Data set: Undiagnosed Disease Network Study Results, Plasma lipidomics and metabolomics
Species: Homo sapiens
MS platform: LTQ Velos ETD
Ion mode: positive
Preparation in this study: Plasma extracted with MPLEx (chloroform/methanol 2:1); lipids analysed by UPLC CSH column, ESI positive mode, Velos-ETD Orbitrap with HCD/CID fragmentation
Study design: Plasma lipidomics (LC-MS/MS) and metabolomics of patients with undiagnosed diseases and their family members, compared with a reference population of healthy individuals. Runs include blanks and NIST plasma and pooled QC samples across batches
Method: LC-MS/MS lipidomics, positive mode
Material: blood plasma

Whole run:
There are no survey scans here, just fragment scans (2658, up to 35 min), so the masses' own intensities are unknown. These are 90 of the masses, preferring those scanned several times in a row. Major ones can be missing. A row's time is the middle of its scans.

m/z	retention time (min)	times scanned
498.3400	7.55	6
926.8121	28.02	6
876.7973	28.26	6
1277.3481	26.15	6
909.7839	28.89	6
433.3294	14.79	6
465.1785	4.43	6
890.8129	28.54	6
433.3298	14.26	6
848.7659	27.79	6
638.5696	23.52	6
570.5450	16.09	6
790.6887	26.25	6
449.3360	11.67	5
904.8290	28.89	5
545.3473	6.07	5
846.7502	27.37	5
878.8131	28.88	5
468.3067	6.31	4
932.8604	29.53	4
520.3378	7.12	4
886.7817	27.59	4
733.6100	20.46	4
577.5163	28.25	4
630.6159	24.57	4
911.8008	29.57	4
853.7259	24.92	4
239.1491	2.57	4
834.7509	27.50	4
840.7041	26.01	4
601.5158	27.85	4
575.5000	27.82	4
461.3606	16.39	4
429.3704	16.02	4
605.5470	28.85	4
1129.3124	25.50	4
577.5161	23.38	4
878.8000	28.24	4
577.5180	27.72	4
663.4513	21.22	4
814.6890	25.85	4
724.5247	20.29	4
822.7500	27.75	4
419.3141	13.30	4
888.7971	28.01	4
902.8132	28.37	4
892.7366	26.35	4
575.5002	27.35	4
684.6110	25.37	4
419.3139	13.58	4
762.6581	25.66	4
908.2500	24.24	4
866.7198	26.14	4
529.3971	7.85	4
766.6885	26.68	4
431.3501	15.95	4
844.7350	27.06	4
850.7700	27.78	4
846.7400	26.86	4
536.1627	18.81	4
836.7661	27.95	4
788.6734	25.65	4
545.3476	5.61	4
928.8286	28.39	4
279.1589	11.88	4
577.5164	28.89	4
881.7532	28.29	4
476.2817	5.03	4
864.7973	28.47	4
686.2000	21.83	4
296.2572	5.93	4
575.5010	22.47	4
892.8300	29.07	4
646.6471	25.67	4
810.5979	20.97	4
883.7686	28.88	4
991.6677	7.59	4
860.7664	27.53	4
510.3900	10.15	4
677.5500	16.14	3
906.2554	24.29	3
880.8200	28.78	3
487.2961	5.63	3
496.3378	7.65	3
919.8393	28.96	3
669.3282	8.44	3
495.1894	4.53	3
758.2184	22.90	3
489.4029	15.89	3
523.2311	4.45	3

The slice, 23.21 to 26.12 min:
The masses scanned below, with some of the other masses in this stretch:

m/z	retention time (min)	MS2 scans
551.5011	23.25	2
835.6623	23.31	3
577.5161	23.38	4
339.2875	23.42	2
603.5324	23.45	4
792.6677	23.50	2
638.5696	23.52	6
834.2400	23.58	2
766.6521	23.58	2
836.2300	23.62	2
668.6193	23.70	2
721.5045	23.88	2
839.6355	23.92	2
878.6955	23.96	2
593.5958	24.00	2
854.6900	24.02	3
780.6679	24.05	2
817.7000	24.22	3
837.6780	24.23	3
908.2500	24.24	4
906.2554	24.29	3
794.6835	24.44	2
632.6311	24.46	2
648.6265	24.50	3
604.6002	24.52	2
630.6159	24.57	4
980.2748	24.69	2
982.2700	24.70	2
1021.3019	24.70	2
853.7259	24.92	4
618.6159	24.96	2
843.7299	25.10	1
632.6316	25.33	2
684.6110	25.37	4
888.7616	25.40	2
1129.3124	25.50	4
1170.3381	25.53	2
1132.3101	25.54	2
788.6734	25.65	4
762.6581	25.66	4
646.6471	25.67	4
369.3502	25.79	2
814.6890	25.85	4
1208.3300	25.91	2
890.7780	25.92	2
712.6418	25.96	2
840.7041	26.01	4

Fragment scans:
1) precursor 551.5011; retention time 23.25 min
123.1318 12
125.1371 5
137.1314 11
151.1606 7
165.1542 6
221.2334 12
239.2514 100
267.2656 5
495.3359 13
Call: Ion formula C35H67O4+; adduct and structure open. This scan alone may not settle the call.

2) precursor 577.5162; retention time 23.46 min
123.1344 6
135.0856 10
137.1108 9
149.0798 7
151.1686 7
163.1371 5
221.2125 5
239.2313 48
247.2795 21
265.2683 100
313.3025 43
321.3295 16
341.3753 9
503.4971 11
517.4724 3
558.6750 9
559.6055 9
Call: Ion formula C37H69O4+; adduct and structure open. This scan alone may not settle the call.

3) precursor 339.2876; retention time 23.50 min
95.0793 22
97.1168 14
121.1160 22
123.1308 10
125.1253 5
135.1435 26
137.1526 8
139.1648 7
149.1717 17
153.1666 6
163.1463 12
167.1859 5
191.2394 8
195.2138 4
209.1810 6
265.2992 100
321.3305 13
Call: Ion formula probably C21H39O3+. This scan alone may not settle the call. Some main peaks are unassigned, so the spectrum may be mixed.

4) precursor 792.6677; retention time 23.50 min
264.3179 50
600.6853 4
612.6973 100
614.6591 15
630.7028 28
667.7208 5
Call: Ion formula C48H90NO7+; adduct and structure open. This scan alone may not settle the call. Some main peaks are unassigned, so the spectrum may be mixed.

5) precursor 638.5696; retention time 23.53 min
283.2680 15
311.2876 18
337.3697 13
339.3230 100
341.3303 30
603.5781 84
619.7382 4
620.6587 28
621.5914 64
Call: Ion formula C39H76NO5+; adduct and structure open. This scan alone may not settle the call. Some main peaks are unassigned, so the spectrum may be mixed.

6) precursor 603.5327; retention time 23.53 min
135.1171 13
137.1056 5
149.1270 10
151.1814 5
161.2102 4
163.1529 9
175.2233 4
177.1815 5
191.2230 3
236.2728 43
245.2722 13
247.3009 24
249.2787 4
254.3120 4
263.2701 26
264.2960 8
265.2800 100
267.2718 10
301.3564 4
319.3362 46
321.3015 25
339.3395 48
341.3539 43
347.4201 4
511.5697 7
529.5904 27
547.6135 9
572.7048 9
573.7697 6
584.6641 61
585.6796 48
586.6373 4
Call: Ion formula probably C39H71O4+.

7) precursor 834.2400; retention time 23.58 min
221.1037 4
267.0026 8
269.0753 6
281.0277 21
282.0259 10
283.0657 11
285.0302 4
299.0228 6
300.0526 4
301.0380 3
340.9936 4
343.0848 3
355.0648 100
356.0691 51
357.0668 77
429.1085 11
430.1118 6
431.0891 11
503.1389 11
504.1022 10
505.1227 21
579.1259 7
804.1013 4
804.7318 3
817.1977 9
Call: Reads as siloxane background ion. This scan alone may not settle the call. Confidence 0.93.

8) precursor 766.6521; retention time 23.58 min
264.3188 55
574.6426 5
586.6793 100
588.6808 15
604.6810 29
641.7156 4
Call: Ion formula C46H88NO7+; adduct and structure open. This scan alone may not settle the call. Some main peaks are unassigned, so the spectrum may be mixed.

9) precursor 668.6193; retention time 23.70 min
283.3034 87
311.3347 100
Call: Ion formula probably C41H82NO5+. This scan alone may not settle the call. Some main peaks are unassigned, so the spectrum may be mixed.

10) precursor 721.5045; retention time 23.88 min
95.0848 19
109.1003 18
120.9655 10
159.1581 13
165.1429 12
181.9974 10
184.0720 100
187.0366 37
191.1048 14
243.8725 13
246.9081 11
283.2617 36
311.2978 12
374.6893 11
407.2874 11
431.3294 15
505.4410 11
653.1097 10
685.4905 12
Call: Small ions: 109.1003 C8H13+, 95.0848 C7H11+.

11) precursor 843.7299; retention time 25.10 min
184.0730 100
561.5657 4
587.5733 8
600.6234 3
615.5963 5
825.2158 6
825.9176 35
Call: [M+H]+ of SM 44:1;O2, C49H99N2O6P (rule-based lipid annotation). Only the total of carbons and double bonds is known.
Annotated peaks: 587.5733 C40H75O2+; 184.0730 C5H15NO4P+

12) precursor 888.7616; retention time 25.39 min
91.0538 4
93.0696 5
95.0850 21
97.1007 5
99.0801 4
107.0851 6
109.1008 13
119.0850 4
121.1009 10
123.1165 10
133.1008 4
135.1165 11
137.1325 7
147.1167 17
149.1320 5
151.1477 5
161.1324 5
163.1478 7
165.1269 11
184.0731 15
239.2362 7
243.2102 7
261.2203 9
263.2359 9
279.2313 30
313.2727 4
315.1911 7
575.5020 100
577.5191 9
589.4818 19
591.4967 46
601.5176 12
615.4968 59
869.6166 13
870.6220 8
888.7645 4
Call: Ion formula probably C55H102NO7+.
Annotated peaks: 888.7645 C55H102NO7+ precursor; 615.4968 C39H67O5+; 601.5176 C39H69O4+; 591.4967 C37H67O5+; 589.4818 C37H65O5+; 577.5191 C37H69O4+; 575.5020 C37H67O4+; 279.2313 C18H31O2+; 263.2359 C18H31O+; 261.2203 C18H29O+; 243.2102 C18H27+; 239.2362 C16H31O+; 165.1269 C11H17O+; 163.1478 C12H19+; 161.1324 C12H17+; 151.1477 C11H19+; 149.1320 C11H17+; 147.1167 C11H15+; 137.1325 C10H17+; 135.1165 C10H15+; 133.1008 C10H13+; 123.1165 C9H15+; 121.1009 C9H13+; 119.0850 C9H11+; 109.1008 C8H13+; 107.0851 C8H11+; 99.0801 C6H11O+; 97.1007 C7H13+; 95.0850 C7H11+; 93.0696 C7H9+

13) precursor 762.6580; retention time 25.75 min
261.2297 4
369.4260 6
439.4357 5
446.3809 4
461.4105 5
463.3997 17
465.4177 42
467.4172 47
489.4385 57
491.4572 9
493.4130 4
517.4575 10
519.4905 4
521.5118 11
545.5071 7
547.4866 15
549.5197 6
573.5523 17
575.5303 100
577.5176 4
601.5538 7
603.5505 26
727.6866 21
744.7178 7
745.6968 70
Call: Ion formula probably C47H88NO6+.

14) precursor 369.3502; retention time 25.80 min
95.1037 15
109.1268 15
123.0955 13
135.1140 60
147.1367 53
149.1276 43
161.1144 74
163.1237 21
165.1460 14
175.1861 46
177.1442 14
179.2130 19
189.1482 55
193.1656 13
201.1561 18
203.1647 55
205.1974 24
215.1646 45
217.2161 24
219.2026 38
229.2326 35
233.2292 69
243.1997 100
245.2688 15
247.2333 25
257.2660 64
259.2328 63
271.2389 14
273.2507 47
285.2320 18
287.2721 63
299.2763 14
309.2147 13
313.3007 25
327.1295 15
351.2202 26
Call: Ion formula probably C27H45+. This scan alone may not settle the call. Some main peaks are unassigned, so the spectrum may be mixed.

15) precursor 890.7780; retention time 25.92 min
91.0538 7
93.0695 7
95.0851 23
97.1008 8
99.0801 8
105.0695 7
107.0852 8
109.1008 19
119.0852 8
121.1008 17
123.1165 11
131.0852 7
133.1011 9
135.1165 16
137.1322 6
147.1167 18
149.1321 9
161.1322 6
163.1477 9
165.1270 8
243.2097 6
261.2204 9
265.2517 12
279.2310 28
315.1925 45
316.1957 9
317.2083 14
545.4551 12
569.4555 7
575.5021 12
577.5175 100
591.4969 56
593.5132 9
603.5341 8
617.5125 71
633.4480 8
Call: Ion formula probably C55H104NO7+.
Annotated peaks: 617.5125 C39H69O5+; 603.5341 C39H71O4+; 593.5132 C37H69O5+; 591.4969 C37H67O5+; 577.5175 C37H69O4+; 575.5021 C37H67O4+; 545.4551 C35H61O4+; 279.2310 C18H31O2+; 265.2517 C18H33O+; 261.2204 C18H29O+; 243.2097 C18H27+; 165.1270 C11H17O+; 163.1477 C12H19+; 161.1322 C12H17+; 149.1321 C11H17+; 147.1167 C11H15+; 137.1322 C10H17+; 135.1165 C10H15+; 133.1011 C10H13+; 131.0852 C10H11+; 123.1165 C9H15+; 121.1008 C9H13+; 119.0852 C9H11+; 109.1008 C8H13+; 107.0852 C8H11+; 105.0695 C8H9+; 99.0801 C6H11O+; 97.1008 C7H13+; 95.0851 C7H11+; 93.0695 C7H9+; 91.0538 C7H7+

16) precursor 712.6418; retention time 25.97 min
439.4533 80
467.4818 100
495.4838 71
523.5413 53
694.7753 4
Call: Ion C43H86NO6+, likely [M+NH4]+ of C43H82O6; structure open. Confidence 0.79. Class: Glycerolipids.
Annotated peaks: 523.5413 C35H71O2+; 467.4818 C31H63O2+

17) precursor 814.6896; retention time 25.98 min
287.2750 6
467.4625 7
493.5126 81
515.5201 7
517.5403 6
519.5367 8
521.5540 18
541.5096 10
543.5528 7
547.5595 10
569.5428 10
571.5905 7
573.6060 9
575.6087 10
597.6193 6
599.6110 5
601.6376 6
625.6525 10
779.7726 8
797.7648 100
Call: Ion formula probably C51H92NO6+. This scan alone may not settle the call. Some main peaks are unassigned, so the spectrum may be mixed.

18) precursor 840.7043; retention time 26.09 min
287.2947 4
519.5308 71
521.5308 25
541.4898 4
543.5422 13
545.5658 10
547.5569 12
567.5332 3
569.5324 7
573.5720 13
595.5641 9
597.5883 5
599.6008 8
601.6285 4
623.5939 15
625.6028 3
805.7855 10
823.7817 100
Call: Ion formula probably C53H94NO6+. This scan alone may not settle the call.

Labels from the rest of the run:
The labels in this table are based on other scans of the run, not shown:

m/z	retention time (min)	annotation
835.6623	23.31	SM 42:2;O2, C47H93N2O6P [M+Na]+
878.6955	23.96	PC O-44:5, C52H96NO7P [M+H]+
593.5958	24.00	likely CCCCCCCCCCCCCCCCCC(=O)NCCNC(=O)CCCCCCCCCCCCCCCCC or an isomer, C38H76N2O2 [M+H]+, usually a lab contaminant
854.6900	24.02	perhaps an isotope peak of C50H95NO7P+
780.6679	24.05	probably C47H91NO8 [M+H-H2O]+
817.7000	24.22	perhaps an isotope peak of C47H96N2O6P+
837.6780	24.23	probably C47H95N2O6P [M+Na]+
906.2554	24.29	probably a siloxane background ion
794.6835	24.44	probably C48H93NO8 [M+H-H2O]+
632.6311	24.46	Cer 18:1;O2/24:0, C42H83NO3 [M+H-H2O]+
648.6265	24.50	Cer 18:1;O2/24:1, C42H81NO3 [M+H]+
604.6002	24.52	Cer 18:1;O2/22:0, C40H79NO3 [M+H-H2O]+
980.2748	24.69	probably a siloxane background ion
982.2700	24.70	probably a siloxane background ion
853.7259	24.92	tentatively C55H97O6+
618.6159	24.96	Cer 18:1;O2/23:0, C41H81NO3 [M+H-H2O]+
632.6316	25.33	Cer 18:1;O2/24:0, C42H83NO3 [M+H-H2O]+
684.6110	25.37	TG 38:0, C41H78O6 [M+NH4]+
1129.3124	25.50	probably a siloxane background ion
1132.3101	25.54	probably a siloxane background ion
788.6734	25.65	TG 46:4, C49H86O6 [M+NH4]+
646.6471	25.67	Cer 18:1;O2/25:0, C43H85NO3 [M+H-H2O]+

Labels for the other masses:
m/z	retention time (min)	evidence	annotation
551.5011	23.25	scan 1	probably C35H67O4+
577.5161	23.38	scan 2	probably C37H69O4+
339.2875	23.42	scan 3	tentatively C21H39O3+ (the spectrum may be mixed)
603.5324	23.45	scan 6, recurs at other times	tentatively C39H71O4+ (perhaps background, or a peak's tail)
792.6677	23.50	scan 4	probably C48H90NO7+ (the spectrum may be mixed)
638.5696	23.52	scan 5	probably C39H76NO5+ (the spectrum may be mixed)
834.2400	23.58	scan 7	probably a siloxane background ion
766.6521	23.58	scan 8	probably C46H88NO7+ (the spectrum may be mixed)
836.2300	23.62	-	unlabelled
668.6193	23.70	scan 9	tentatively C41H82NO5+ (the spectrum may be mixed)
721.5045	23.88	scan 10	unlabelled
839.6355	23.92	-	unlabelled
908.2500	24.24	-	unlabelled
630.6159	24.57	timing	probably [M+H-H2O]+ of the molecule that gives 648.6265 (Cer 18:1;O2/24:1)
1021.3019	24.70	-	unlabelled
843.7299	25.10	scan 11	SM 44:1;O2, C49H99N2O6P [M+H]+
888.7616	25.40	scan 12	tentatively C55H102NO7+
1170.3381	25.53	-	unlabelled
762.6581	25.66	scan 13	tentatively C47H88NO6+
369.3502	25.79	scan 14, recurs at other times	tentatively C27H45+ (the spectrum may be mixed) (perhaps background, or a peak's tail)
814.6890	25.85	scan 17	tentatively C51H92NO6+ (the spectrum may be mixed)
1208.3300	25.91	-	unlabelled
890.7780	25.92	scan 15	tentatively C55H104NO7+
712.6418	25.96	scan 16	probably C43H82O6 [M+NH4]+
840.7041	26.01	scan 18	tentatively C53H94NO6+

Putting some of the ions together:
- At 24.50 min, 2 masses probably come from one molecule, Cer 18:1;O2/24:1 (C42H81NO3): 648.6265 [M+H]+ and 630.6159 [M+H-H2O]+.